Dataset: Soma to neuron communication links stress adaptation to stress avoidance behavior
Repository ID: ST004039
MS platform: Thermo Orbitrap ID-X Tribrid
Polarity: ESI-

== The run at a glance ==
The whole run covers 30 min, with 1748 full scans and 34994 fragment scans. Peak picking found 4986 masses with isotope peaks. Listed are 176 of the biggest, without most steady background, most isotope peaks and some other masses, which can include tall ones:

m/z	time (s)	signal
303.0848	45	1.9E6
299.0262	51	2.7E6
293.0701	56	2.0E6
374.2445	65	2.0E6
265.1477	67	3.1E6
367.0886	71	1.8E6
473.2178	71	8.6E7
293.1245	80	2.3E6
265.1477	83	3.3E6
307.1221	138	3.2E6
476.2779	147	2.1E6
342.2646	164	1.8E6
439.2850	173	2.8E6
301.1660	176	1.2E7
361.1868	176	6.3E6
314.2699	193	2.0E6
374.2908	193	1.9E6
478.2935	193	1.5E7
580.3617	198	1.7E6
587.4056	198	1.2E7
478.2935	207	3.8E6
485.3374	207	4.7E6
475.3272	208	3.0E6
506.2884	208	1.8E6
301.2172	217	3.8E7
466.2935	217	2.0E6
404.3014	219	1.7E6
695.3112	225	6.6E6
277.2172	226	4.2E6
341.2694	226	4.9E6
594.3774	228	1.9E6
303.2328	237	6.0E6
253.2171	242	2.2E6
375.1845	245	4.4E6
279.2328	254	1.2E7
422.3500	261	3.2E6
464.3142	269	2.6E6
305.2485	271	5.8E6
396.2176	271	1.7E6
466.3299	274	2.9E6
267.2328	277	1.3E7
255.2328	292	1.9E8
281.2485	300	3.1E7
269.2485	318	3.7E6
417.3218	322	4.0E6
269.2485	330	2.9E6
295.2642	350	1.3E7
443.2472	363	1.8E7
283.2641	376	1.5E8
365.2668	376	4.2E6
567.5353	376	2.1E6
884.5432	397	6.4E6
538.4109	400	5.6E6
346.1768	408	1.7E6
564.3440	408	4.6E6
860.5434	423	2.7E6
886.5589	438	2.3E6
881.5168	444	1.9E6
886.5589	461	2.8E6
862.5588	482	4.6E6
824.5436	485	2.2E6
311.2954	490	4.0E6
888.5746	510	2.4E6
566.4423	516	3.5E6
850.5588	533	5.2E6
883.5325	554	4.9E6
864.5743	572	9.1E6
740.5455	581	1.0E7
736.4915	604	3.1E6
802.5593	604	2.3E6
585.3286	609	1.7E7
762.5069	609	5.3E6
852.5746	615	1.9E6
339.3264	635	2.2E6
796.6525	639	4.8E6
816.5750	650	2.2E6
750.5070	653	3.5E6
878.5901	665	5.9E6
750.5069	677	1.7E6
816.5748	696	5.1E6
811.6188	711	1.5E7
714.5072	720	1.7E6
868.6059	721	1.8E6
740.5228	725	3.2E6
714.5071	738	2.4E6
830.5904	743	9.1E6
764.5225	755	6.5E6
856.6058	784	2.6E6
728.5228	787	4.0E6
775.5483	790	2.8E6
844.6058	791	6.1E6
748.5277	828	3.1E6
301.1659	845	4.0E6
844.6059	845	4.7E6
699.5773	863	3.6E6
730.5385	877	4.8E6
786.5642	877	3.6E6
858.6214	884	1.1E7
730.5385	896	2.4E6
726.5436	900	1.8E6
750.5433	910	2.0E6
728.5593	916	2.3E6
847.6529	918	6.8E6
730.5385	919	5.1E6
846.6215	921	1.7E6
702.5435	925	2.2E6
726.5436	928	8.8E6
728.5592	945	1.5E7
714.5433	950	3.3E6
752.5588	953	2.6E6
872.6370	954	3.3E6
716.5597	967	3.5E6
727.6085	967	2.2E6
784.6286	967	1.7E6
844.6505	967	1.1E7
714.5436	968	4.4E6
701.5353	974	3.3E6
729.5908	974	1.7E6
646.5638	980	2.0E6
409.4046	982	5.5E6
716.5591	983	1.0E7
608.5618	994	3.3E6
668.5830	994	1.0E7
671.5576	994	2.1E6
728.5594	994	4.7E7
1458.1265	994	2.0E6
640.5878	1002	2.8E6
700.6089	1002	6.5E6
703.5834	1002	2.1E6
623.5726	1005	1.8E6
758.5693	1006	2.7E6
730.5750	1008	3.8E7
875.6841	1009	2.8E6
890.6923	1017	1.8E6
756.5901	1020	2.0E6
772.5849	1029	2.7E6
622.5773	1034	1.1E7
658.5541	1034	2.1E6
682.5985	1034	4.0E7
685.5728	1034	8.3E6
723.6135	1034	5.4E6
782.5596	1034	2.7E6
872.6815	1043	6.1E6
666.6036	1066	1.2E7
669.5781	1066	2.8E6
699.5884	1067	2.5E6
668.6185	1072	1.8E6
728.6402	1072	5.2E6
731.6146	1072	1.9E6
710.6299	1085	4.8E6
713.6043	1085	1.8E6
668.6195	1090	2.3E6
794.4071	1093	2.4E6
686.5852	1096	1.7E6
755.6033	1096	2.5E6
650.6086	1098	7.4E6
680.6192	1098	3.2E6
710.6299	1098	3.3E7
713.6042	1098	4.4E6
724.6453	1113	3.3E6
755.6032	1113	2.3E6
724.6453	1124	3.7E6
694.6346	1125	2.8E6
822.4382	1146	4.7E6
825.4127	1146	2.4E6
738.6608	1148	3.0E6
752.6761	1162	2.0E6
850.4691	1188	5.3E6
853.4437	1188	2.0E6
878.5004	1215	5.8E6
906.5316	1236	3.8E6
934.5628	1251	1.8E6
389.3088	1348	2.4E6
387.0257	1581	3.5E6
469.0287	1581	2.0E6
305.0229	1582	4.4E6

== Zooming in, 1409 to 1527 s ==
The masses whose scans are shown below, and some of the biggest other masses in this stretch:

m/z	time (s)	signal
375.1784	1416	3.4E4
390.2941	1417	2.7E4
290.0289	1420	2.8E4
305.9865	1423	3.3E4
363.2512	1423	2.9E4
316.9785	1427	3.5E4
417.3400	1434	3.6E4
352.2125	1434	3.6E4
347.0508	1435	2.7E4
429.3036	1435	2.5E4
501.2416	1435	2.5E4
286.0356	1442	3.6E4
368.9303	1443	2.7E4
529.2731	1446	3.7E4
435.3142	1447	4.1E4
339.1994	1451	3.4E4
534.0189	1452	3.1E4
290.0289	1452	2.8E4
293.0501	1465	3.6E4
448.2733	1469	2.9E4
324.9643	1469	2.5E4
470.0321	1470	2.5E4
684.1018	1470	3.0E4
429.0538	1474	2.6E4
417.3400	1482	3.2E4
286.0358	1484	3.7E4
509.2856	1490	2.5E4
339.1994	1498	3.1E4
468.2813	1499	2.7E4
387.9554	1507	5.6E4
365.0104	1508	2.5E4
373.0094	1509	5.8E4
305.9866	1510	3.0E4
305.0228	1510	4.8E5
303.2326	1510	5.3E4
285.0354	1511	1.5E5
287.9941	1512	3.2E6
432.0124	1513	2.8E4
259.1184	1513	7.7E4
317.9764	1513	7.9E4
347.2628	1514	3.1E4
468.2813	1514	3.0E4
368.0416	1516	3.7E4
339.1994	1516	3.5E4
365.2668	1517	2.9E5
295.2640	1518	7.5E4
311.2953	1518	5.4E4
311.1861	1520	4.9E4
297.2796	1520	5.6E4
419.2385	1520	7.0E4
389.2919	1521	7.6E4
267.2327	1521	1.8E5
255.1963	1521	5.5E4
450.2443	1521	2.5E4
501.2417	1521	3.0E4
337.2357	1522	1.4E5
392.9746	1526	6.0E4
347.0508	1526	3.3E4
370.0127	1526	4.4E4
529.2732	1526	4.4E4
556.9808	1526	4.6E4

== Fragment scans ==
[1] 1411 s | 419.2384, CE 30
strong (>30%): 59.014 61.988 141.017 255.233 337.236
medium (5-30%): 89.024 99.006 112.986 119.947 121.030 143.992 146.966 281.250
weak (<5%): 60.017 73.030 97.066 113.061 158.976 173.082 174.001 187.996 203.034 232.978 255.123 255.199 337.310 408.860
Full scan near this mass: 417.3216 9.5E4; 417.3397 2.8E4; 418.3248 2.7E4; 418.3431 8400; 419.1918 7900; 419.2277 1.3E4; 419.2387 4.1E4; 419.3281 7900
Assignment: No confident match or formula.

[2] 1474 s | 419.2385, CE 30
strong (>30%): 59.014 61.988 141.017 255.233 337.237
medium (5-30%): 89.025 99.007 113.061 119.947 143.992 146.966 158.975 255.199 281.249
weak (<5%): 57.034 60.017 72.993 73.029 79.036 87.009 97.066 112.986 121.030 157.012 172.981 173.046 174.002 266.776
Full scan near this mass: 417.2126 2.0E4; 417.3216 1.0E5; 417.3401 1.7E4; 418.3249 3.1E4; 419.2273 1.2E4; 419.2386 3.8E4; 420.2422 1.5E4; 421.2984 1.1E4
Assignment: No confident match or formula.

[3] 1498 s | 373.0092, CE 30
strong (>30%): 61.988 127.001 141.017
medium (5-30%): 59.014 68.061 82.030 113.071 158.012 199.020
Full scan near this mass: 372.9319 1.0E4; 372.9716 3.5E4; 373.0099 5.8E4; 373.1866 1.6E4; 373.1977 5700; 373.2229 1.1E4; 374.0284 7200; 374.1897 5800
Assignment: Not annotated. The spectrum may be mixed.

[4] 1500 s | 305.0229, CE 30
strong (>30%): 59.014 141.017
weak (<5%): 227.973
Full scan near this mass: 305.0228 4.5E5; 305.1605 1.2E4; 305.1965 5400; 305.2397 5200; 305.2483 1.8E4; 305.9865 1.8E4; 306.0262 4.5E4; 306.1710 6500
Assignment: Reads as salt cluster ion (C8H12O8Na3-). Confidence 0.97.

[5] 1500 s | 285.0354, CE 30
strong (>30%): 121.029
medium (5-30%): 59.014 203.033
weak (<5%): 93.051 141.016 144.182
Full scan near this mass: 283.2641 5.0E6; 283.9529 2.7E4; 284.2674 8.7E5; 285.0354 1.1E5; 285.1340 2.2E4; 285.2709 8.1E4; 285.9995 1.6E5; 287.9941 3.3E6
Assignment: Ranked ion formulas (unconfirmed): C10H9N2O8- 0.11. The spectrum may be mixed.

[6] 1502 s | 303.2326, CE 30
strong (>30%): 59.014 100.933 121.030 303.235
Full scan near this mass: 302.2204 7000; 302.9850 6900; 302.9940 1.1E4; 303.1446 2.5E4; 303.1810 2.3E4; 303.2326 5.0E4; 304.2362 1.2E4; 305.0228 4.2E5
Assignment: Ion formula probably C20H31O2-. Confidence 0.77. The spectrum may be mixed.
Peaks: 303.235 = precursor; 121.030 = C7H5O2-; 59.014 = C2H3O2-

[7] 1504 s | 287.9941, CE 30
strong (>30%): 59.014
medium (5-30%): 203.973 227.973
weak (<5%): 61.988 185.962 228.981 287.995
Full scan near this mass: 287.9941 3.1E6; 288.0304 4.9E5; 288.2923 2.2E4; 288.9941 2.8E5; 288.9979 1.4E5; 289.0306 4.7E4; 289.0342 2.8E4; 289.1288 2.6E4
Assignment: Neutral losses: C2H4O2 to 227.973. Ranked ion formulas (unconfirmed): C8H8N3O5P2- 0.68; C6H11NO8PS- 0.17. Top candidate: [M-H]- of C8H9N3O5P2. If C8H8N3O5P2-: assigned ions: 227.973 C6H4N3O3P2-, 203.973 C4H4N3O3P2-, 59.014 C2H3O2-.

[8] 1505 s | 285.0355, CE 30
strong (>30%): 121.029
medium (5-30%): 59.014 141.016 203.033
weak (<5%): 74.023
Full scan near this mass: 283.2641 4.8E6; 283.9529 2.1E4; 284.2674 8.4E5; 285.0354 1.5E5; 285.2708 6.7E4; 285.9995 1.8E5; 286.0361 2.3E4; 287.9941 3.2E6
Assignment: Ranked ion formulas (unconfirmed): C10H9N2O8- 0.15. The spectrum may be mixed.

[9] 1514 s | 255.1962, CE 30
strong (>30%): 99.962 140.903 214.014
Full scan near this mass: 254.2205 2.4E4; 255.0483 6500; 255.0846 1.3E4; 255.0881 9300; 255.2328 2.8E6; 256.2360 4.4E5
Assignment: Ion formula probably C15H27O3-. The spectrum may be mixed.

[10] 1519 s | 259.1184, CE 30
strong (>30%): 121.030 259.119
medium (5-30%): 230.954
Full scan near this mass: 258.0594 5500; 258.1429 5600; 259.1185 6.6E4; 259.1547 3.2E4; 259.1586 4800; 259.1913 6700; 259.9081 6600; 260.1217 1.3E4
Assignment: Composition C12H19O6-; not identified further. A better scan would help confirm this. Confidence 0.91.
Peaks: 259.119 = precursor; 121.030 = C7H5O2-

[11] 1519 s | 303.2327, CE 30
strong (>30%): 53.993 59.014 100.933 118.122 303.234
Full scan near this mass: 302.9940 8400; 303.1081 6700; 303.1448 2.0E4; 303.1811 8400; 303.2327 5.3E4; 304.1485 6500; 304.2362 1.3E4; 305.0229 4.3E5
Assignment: Composition C20H31O2-; not identified further. A better scan would help confirm this. The spectrum may be mixed.

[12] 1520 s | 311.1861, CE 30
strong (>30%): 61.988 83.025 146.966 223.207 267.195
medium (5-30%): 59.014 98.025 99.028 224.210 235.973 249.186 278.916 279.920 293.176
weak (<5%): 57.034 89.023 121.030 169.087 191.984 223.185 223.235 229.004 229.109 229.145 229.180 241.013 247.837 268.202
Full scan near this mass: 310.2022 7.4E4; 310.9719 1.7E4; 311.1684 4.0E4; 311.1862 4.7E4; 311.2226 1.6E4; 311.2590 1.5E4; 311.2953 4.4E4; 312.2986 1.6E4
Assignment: Ion formula probably C17H27O5-. The spectrum may be mixed.

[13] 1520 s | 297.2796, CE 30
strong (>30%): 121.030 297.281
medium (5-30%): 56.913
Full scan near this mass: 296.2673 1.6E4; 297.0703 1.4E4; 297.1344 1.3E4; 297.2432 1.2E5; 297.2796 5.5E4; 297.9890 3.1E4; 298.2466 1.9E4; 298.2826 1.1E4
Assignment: Ion formula probably C19H37O2-. A better scan would help confirm this. The spectrum may be mixed.

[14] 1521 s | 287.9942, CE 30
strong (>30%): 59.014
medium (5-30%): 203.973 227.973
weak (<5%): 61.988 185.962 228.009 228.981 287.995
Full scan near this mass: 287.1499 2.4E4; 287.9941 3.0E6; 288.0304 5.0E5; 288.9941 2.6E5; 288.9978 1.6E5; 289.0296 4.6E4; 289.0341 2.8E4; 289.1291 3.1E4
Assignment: Neutral losses: C2H4O2 to 227.973. Ranked ion formulas (unconfirmed): C8H8N3O5P2- 0.63; C6H11NO8PS- 0.17. Top candidate: [M-H]- of C8H9N3O5P2. If C8H8N3O5P2-: assigned ions: 227.973 C6H4N3O3P2-, 203.973 C4H4N3O3P2-, 59.014 C2H3O2-.

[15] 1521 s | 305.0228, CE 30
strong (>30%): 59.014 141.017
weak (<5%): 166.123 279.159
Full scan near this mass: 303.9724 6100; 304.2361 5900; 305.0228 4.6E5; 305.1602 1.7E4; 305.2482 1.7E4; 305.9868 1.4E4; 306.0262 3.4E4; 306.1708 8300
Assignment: Reads as salt cluster ion (C8H12O8Na3-). A better scan would help confirm this. Confidence 0.94.

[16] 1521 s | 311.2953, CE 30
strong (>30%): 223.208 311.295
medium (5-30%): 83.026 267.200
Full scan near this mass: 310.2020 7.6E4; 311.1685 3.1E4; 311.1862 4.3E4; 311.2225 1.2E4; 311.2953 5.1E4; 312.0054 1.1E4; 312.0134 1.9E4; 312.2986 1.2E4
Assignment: Composition C20H39O2-; not identified further. The spectrum may be mixed.

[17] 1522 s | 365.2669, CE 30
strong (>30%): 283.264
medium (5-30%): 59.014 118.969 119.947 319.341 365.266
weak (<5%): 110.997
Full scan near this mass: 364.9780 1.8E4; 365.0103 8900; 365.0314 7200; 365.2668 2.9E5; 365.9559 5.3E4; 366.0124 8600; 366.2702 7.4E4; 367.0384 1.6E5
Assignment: Ion formula probably C20H38NaO4-. This ion alone may not settle the call. Confidence 0.79.
Peaks: 365.266 = precursor; 283.264 = C18H35O2-; 59.014 = C2H3O2-

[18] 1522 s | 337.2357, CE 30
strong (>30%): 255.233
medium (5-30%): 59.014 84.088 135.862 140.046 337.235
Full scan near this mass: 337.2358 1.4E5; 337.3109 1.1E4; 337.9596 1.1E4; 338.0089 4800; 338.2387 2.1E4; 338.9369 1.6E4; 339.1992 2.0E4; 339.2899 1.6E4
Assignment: Ion formula probably C18H34NaO4-. This ion alone may not settle the call. Confidence 0.78.
Peaks: 337.235 = precursor; 255.233 = C16H31O2-; 59.014 = C2H3O2-

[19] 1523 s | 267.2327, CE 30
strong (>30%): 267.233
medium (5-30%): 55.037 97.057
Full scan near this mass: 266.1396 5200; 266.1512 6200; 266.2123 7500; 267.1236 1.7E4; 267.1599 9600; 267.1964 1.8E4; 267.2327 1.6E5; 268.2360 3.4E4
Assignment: Ion formula probably C17H31O2-. A better scan would help confirm this.

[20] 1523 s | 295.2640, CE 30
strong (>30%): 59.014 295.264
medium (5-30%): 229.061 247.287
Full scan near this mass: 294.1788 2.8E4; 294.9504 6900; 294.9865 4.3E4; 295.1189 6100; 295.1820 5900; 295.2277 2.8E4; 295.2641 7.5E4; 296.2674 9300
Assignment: Ion formula probably C19H35O2-. A better scan would help confirm this. Confidence 0.77. The spectrum may be mixed.
Peaks: 295.264 = precursor; 59.014 = C2H3O2-

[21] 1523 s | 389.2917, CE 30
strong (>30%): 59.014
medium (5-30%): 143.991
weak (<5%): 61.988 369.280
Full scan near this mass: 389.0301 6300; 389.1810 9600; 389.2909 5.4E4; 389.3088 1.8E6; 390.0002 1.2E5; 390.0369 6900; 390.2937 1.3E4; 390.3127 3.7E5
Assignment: Composition C21H41O6-; not identified further. A better scan would help confirm this. Confidence 0.93. The spectrum may be mixed.
Peaks: 59.014 = C2H3O2-

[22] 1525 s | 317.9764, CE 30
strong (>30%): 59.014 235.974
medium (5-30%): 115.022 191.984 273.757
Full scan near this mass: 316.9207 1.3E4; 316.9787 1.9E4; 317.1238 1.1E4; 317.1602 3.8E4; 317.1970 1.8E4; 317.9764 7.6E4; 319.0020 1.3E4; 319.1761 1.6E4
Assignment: Reads as salt cluster ion (C6H11NO8PNaK-). A better scan would help confirm this. Confidence 0.93.

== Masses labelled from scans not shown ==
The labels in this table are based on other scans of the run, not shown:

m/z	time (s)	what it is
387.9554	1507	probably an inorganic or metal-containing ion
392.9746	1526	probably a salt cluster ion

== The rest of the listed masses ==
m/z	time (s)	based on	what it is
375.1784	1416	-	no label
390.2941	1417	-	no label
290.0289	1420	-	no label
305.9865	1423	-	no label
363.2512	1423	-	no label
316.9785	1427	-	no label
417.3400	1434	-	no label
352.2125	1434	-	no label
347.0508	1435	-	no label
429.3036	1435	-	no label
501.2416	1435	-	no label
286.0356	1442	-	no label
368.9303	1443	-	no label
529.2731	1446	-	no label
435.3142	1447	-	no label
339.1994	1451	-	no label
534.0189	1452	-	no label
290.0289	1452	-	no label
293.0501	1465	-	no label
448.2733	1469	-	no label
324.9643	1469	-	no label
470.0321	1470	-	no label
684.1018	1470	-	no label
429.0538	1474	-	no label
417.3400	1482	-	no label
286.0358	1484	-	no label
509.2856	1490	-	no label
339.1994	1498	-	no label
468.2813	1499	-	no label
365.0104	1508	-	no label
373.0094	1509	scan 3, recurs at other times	no label (perhaps background, or a peak's tail)
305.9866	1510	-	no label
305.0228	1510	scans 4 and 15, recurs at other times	probably a salt cluster ion (perhaps background, or a peak's tail)
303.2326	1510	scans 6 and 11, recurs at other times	tentatively C20H31O2- (the spectrum may be mixed) (perhaps background, or a peak's tail)
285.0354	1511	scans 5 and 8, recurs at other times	no label (perhaps background, or a peak's tail)
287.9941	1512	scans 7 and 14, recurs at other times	no label (perhaps background, or a peak's tail)
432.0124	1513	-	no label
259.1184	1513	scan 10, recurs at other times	probably C12H19O6- (perhaps background, or a peak's tail)
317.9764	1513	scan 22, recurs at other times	probably a salt cluster ion (perhaps background, or a peak's tail)
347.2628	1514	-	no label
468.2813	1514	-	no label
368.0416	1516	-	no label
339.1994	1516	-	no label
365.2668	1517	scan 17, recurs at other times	tentatively C20H38NaO4- (perhaps background, or a peak's tail)
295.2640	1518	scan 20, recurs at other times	tentatively C19H35O2- (the spectrum may be mixed) (perhaps background, or a peak's tail)
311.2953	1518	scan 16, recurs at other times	probably C20H39O2- (the spectrum may be mixed) (perhaps background, or a peak's tail)
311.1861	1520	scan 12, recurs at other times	tentatively C17H27O5- (the spectrum may be mixed) (perhaps background, or a peak's tail)
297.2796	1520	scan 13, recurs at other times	tentatively C19H37O2- (the spectrum may be mixed) (perhaps background, or a peak's tail)
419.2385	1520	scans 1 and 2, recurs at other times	no label (perhaps background, or a peak's tail)
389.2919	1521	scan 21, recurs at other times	probably C21H41O6- (the spectrum may be mixed) (perhaps background, or a peak's tail)
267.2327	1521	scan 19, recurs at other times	tentatively C17H31O2- (perhaps background, or a peak's tail)
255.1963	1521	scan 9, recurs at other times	tentatively C15H27O3- (the spectrum may be mixed) (perhaps background, or a peak's tail)
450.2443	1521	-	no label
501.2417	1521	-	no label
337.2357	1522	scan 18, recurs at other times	tentatively C18H34NaO4- (perhaps background, or a peak's tail)
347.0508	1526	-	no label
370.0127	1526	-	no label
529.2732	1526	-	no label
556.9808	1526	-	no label